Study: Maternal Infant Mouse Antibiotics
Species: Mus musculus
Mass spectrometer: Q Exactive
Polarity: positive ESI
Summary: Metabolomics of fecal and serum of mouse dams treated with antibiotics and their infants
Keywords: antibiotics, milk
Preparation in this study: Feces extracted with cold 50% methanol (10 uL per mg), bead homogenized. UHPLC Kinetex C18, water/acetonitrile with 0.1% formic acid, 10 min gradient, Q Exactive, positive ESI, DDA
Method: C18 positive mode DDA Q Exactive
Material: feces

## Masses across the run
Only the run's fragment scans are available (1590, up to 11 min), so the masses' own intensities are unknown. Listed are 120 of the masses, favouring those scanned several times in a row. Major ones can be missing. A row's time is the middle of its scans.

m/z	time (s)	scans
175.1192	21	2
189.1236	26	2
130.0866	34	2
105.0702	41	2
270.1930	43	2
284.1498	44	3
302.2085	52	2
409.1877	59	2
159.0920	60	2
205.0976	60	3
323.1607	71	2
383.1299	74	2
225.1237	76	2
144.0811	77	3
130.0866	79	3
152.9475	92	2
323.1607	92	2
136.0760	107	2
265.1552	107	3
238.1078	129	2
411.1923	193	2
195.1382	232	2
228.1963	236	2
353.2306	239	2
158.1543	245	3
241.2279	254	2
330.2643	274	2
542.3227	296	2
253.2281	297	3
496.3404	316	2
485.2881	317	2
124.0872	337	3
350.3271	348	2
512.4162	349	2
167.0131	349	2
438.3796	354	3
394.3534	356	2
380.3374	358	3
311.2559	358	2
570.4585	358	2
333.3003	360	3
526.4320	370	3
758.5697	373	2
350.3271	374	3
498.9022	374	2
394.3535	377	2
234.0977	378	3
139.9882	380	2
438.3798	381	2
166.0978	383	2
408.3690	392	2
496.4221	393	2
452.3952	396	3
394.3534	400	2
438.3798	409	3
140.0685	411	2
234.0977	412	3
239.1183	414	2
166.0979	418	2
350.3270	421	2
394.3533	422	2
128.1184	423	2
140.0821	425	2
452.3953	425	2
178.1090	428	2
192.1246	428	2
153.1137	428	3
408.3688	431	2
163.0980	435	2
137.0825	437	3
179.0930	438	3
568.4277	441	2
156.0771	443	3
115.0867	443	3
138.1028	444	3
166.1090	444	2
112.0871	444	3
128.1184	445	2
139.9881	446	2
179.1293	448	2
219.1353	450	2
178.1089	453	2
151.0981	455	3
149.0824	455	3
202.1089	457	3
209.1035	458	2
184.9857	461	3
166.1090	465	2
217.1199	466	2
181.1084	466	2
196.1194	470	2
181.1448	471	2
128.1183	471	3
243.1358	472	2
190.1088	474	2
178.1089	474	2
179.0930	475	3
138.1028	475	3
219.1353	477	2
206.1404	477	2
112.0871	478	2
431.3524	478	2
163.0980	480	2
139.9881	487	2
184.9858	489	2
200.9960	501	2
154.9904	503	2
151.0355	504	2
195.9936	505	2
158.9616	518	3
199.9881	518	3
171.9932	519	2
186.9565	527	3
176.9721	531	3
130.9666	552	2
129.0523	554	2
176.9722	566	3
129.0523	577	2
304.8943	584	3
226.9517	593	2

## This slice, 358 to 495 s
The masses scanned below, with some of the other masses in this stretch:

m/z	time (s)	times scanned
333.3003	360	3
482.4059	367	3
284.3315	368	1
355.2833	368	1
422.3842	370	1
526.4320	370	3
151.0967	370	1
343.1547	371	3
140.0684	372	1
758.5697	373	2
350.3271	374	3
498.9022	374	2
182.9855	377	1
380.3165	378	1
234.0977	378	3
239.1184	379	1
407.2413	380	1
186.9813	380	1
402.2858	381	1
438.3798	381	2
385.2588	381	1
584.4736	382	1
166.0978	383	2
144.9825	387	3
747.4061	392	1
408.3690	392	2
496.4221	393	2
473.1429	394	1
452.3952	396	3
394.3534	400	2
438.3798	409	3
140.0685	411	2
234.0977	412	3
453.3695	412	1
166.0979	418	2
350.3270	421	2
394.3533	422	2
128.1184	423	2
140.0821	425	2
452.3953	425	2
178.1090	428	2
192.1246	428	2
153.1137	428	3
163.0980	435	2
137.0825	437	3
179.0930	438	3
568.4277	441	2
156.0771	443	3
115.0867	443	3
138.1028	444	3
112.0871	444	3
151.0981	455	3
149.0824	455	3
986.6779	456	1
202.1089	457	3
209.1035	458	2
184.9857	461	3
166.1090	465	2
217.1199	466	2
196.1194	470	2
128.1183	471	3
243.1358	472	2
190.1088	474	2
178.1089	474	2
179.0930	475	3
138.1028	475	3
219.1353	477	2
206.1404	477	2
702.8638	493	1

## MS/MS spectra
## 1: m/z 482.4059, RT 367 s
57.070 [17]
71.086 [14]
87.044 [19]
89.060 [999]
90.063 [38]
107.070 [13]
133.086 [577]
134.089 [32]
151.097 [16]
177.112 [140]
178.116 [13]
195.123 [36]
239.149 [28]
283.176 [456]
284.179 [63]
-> Likely formula C25H52O7 ([M+NH4]+, ion C25H56NO7+). Likely class: Organooxygen compounds.
Chance of each structure for C25H52O7 [M+NH4]+:
  CCCCCCCCCCCCCOCCOCCOCCOCCOCCOCCO 0.27
  CCCCCCCCCCCC(C)OCCOCCOCCOCCOCCOCCO (in silico) 0.08
  other 0.65
Assigned peaks:
  283.176 = C12H27O7+

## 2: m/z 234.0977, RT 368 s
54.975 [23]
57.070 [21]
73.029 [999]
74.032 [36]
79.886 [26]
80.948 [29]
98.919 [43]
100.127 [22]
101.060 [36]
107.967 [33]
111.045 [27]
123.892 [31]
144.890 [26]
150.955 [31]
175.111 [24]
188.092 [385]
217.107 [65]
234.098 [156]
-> Likely formula C9H15NO6 ([M+H]+, ion C9H16NO6+). Likely class: Carboxylic acids and derivatives. This scan alone may not settle the call.
Chance of each structure for C9H15NO6 [M+H]+:
  2-[bis(2-formyloxyethyl)amino]ethyl formate, O=COCCN(CCOC=O)CCOC=O 0.41
  3-[bis(2-formyloxyethyl)amino]propanoic acid, O=COCCN(CCOC=O)CCC(=O)O 0.04
  other 0.55
Assigned peaks:
  234.098 = C9H16NO6+ (precursor)
  188.092 = C8H14NO4+
  73.029 = C3H5O2+

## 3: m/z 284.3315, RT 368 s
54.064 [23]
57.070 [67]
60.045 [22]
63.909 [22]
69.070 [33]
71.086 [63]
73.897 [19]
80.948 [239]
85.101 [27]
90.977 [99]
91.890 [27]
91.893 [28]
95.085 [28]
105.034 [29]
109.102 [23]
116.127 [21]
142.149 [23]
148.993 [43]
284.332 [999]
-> Tentative composition C19H42N+. This scan alone may not settle the call.

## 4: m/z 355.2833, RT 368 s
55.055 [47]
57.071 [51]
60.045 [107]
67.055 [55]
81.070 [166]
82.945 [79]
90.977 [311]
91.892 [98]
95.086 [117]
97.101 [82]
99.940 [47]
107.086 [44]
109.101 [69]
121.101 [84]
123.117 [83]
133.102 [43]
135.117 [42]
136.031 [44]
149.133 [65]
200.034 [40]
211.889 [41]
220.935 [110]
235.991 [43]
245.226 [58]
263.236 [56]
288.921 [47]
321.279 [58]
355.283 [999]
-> Tentative composition C19H40NaO4+. This ion alone may not settle the call.

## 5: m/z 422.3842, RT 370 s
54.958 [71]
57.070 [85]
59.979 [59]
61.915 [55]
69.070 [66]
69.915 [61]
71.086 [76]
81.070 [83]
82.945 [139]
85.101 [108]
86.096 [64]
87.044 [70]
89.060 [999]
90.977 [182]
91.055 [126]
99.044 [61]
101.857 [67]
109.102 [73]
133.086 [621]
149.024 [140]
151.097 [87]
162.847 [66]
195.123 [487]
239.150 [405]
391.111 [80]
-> Tentative composition C23H52NO5+.
Assigned peaks:
  195.123 = C8H19O5+
  151.097 = C6H15O4+
  109.102 = C8H13+
  99.044 = C5H7O2+
  91.055 = C7H7+
  87.044 = C4H7O2+
  85.101 = C6H13+
  81.070 = C6H9+
  71.086 = C5H11+
  69.070 = C5H9+
  57.070 = C4H9+

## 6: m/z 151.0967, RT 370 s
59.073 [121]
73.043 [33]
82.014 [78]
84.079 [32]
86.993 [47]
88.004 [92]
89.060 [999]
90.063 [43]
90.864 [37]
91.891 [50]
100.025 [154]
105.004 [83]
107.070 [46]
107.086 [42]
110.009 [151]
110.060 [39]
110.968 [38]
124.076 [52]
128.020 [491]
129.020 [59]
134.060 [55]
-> Likely Triethylene glycol, OCCOCCOCCO (C6H14O4, [M+H]+). Likely class: Organooxygen compounds.
Chance of each structure for C6H14O4 [M+H]+:
  Triethylene glycol, OCCOCCOCCO 0.76
  other 0.24
Assigned peaks:
  107.070 = C4H11O3+
  89.060 = C4H9O2+ from *CCOCCO

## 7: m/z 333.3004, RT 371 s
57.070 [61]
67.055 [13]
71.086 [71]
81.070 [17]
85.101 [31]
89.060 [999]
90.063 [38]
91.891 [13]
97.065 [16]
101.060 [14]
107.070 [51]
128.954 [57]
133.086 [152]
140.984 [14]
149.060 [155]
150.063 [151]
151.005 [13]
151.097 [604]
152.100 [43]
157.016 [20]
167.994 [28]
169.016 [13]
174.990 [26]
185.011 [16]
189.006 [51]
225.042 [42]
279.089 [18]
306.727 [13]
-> Tentatively 2-[2-(2-tridecoxyethoxy)ethoxy]ethanol, CCCCCCCCCCCCCOCCOCCOCCO or a related isomer (C19H40O4, [M+H]+). Likely class: Organooxygen compounds.
Assigned peaks:
  151.097 = C6H15O4+
  107.070 = C4H11O3+
  71.086 = C5H11+
  57.070 = C4H9+

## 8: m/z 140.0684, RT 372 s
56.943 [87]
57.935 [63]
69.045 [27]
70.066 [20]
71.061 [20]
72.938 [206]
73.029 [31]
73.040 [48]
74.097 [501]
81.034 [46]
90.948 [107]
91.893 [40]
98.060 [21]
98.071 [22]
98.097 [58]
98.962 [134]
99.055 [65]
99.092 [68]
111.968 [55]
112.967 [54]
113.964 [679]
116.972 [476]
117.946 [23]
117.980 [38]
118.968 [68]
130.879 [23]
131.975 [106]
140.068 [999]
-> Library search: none. Formula: undetermined. By mass alone: 99.055 C4H7N2O+, 73.040 C2H5N2O+.

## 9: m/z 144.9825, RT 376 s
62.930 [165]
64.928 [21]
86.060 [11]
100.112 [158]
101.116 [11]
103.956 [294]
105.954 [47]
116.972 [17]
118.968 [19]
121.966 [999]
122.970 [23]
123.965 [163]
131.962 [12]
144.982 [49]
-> Reads as inorganic or metal-containing ion.

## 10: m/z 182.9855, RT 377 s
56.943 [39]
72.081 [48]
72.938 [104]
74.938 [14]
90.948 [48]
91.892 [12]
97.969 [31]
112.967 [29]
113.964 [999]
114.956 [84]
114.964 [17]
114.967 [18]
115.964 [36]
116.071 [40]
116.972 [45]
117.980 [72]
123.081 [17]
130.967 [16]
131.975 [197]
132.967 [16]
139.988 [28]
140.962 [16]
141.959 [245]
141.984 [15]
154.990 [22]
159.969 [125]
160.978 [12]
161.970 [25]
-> Reads as inorganic or metal-containing ion.

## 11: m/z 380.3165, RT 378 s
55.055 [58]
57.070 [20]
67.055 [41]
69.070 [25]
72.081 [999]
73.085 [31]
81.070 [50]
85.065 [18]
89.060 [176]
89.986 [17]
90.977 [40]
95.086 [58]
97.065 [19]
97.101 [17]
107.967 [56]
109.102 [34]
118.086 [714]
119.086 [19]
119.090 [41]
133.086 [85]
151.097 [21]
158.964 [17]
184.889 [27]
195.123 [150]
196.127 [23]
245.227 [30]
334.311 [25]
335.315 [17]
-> Likely formula C23H41NO3 ([M+H]+, ion C23H42NO3+).
Assigned peaks:
  118.086 = C5H12NO2+
  95.086 = C7H11+
  81.070 = C6H9+
  72.081 = C4H10N+
  67.055 = C5H7+
  55.055 = C4H7+

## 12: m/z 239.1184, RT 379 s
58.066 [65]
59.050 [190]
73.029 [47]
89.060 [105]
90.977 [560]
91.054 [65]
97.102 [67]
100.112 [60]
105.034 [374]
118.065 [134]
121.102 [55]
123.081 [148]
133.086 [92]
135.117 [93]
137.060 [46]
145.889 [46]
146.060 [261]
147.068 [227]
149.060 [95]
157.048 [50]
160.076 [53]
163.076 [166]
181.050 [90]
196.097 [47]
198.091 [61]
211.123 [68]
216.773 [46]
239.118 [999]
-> Tentative composition C15H15N2O+. The call may need more than this one scan.
Assigned peaks:
  239.118 = C15H15N2O+ (precursor)
  211.123 = C14H15N2+
  198.091 = C13H12NO+
  160.076 = C10H10NO+
  147.068 = C9H9NO+•
  146.060 = C9H8NO+
  123.081 = C8H11O+
  118.065 = C8H8N+
  105.034 = C7H5O+
  91.054 = C7H7+
  59.050 = C3H7O+
  58.066 = C3H8N+

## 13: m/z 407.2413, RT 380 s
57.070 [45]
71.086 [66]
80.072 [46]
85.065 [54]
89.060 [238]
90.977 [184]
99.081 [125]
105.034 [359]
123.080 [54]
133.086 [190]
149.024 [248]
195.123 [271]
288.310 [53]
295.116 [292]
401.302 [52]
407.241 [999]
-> Tentative composition C21H36NaO6+. This ion alone may not settle the call.
Assigned peaks:
  407.241 = C21H36NaO6+ (precursor)
  295.116 = C13H20NaO6+
  195.123 = C8H19O5+
  149.024 = C8H5O3+
  123.080 = C8H11O+
  105.034 = C7H5O+
  99.081 = C6H11O+
  85.065 = C5H9O+
  71.086 = C5H11+
  57.070 = C4H9+

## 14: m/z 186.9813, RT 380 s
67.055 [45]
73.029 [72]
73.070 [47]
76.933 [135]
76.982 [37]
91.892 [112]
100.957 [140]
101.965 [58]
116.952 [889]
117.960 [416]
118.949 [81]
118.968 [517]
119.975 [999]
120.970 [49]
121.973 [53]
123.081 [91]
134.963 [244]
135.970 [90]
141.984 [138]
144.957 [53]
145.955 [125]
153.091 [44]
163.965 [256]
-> Reads as inorganic or metal-containing ion.

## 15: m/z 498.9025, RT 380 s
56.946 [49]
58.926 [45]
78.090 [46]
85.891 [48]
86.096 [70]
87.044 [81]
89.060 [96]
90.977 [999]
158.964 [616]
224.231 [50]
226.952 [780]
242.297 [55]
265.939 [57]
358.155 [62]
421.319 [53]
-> Reads as salt cluster ion.

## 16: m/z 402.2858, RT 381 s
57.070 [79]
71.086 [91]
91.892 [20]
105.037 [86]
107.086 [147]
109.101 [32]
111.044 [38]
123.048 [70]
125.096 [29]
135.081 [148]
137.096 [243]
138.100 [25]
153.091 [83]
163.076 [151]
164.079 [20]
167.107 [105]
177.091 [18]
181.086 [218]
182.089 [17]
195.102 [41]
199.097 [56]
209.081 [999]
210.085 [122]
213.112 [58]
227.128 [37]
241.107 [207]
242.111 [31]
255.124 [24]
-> Tentative composition C21H40NO6+.
Assigned peaks:
  213.112 = C11H17O4+
  209.081 = C11H13O4+
  199.097 = C10H15O4+
  195.102 = C11H15O3+
  181.086 = C10H13O3+
  167.107 = C10H15O2+
  163.076 = C10H11O2+
  153.091 = C9H13O2+
  137.096 = C9H13O+
  135.081 = C9H11O+
  107.086 = C8H11+
  71.086 = C5H11+
  57.070 = C4H9+

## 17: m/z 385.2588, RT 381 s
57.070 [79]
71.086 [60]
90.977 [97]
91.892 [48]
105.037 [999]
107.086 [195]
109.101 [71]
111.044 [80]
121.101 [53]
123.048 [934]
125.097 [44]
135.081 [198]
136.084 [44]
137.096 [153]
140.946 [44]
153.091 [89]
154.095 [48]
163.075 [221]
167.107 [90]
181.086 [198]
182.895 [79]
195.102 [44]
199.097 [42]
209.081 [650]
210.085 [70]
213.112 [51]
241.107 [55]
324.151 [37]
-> Ion formula C21H37O6+; adduct and structure open. This scan alone may not settle the call. Much of the strong signal is not assigned to this ion.

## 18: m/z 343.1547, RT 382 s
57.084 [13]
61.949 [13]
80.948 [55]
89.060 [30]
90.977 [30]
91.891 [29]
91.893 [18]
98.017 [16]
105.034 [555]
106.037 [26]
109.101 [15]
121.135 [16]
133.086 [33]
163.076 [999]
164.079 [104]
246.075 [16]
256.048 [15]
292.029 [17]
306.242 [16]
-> [M+H]+ of C20H22O5; best candidate, uncertain: Di(propylene glycol) dibenzoate, CC(COCC(C)OC(=O)c1ccccc1)OC(=O)c1ccccc1. Likely class: Benzene and substituted derivatives.
Chance of each structure for C20H22O5 [M+H]+:
  Di(propylene glycol) dibenzoate, CC(COCC(C)OC(=O)c1ccccc1)OC(=O)c1ccccc1 0.60
  2-(2-benzoyloxypropoxy)propyl benzoate, CC(COC(=O)c1ccccc1)OCC(C)OC(=O)c1ccccc1 0.11
  3-(3-benzoyloxypropoxy)propyl benzoate, O=C(OCCCOCCCOC(=O)c1ccccc1)c1ccccc1 0.10
  2-(1-benzoyloxypropan-2-yloxy)propyl benzoate, CC(COC(=O)c1ccccc1)OC(C)COC(=O)c1ccccc1 0.09
  other 0.10
Assigned peaks:
  163.076 = C10H11O2+
  105.034 = C7H5O+

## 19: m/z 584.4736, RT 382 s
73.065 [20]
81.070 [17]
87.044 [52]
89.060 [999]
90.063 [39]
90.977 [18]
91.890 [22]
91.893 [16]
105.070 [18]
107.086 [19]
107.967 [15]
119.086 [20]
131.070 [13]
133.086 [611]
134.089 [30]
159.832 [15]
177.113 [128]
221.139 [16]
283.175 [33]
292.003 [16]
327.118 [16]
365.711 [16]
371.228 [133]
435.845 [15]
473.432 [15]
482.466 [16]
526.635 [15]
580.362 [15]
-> Tentatively CCCCCCCCCCCCCCOCCOCCOCCOCCOCCOCCOCCOCCO or a related isomer (C30H62O9, [M+NH4]+). Likely class: Organooxygen compounds.
Assigned peaks:
  371.228 = C16H35O9+
  177.113 = C8H17O4+
  133.086 = C6H13O3+
  89.060 = C4H9O2+
  87.044 = C4H7O2+

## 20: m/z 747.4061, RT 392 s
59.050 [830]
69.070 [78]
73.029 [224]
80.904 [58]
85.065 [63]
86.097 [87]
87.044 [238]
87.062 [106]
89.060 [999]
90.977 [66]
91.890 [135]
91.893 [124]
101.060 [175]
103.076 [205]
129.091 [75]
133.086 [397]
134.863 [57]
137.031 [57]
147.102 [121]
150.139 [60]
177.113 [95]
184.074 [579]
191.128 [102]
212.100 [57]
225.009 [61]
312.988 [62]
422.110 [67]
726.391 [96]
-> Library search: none. Formula: undetermined. By mass alone: 147.102 C7H15O3+, 133.086 C6H13O3+, 129.091 C7H13O2+, 103.076 C5H11O2+, 101.060 C5H9O2+, 89.060 C4H9O2+, 87.044 C4H7O2+, 86.097 C5H12N+, 85.065 C5H9O+, 73.029 C3H5O2+, 69.070 C5H9+, 59.050 C3H7O+. Commonly read as 133.086 (polyethylene glycol unit), 89.060 (polyethylene glycol unit), though other structures fit.

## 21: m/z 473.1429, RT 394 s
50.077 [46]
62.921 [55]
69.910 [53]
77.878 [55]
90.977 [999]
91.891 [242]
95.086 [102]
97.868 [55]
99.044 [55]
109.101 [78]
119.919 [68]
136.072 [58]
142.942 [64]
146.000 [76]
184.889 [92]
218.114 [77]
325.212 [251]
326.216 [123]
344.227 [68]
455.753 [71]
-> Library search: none. Formula: undetermined. By mass alone: 109.101 C8H13+, 95.086 C7H11+.

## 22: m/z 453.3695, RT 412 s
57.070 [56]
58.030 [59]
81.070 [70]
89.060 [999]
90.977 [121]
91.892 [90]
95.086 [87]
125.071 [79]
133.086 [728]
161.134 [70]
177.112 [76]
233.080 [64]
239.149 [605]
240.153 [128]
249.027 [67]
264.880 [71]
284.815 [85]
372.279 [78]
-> Tentative composition C29H50NaO2+. This ion alone may not settle the call. Much of the strong signal is not assigned to this ion.

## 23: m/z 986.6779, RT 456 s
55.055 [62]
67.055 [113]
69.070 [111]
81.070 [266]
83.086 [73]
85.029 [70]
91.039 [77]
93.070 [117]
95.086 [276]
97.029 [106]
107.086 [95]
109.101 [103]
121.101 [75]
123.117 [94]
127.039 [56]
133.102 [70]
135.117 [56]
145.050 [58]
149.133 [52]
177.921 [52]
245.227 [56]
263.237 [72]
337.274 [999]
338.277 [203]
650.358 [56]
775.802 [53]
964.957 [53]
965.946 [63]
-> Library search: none. Formula: undetermined. By mass alone: 149.133 C11H17+, 145.050 C6H9O4+, 135.117 C10H15+, 133.102 C10H13+, 127.039 C6H7O3+, 123.117 C9H15+, 121.101 C9H13+, 109.101 C8H13+, 107.086 C8H11+, 97.029 C5H5O2+, 95.086 C7H11+, 93.070 C7H9+, 91.039 C3H7O3+, 85.029 C4H5O2+, 83.086 C6H11+, 81.070 C6H9+, 69.070 C5H9+, 67.055 C5H7+.

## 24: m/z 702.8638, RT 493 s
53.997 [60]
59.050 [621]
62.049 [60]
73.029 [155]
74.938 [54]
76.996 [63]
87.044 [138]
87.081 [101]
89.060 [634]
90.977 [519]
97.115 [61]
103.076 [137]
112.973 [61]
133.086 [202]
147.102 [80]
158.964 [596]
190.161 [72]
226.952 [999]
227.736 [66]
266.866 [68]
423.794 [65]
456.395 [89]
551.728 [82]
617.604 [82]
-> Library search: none. Formula: undetermined. By mass alone: 147.102 C7H15O3+, 133.086 C6H13O3+, 103.076 C5H11O2+, 89.060 C4H9O2+, 87.081 C5H11O+, 87.044 C4H7O2+, 73.029 C3H5O2+, 59.050 C3H7O+. Commonly read as 133.086 (polyethylene glycol unit), 89.060 (polyethylene glycol unit), though other structures fit.

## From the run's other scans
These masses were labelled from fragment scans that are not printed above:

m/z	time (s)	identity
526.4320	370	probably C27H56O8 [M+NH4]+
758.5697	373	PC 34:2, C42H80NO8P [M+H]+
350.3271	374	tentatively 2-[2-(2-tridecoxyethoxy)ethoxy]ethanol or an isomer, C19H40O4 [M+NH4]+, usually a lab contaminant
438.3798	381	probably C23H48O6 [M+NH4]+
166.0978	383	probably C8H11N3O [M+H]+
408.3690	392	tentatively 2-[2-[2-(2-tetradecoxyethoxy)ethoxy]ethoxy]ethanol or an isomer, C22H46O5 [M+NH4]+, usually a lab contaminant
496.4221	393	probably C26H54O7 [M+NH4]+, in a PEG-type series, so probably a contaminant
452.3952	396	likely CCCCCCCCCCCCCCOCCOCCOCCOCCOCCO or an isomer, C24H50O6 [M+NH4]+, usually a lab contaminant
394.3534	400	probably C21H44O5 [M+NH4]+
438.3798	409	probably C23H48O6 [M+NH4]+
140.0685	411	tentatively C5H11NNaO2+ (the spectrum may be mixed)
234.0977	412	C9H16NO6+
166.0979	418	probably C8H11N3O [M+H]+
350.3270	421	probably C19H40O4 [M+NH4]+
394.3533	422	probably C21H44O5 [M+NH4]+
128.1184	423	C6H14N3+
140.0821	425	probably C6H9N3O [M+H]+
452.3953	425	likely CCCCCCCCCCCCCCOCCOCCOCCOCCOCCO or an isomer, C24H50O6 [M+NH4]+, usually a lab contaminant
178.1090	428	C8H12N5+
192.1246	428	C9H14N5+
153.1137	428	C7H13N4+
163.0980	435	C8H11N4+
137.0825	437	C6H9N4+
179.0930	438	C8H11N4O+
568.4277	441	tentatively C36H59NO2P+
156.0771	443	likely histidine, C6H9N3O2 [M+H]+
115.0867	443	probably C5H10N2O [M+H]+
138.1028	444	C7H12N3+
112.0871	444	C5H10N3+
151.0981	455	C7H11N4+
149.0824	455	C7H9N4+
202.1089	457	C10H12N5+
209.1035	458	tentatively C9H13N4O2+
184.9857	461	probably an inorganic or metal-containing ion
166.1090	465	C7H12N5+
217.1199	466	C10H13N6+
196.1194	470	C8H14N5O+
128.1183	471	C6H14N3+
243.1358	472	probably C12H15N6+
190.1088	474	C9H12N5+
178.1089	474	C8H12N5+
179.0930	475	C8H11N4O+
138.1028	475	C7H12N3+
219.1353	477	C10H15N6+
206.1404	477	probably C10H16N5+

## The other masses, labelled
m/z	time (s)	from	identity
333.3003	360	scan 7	tentatively 2-[2-(2-tridecoxyethoxy)ethoxy]ethanol or an isomer, C19H40O4 [M+H]+, usually a lab contaminant
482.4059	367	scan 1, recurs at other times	probably C25H52O7 [M+NH4]+ (perhaps background, or a peak's tail)
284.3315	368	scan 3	tentatively C19H42N+
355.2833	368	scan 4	tentatively C19H40NaO4+
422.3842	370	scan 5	tentatively C23H52NO5+
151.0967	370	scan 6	likely Triethylene glycol, C6H14O4 [M+H]+, usually a lab contaminant
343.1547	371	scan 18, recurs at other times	tentatively Di(propylene glycol) dibenzoate, C20H22O5 [M+H]+, usually a lab contaminant (perhaps background, or a peak's tail)
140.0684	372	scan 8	unlabelled
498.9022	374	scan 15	probably a salt cluster ion
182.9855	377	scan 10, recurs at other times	probably an inorganic or metal-containing ion (perhaps background, or a peak's tail)
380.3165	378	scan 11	probably C23H41NO3 [M+H]+
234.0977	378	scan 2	probably C9H15NO6 [M+H]+
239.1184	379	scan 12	tentatively C15H15N2O+
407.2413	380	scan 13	tentatively C21H36NaO6+
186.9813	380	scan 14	probably an inorganic or metal-containing ion
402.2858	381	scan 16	tentatively C21H40NO6+
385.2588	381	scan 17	probably C21H37O6+ (the spectrum may be mixed)
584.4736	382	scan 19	tentatively CCCCCCCCCCCCCCOCCOCCOCCOCCOCCOCCOCCOCCO or an isomer, C30H62O9 [M+NH4]+, usually a lab contaminant
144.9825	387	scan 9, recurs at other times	probably an inorganic or metal-containing ion (perhaps background, or a peak's tail)
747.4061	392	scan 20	unlabelled
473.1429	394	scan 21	unlabelled
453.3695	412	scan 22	tentatively C29H50NaO2+ (the spectrum may be mixed)
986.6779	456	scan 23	unlabelled
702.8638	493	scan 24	unlabelled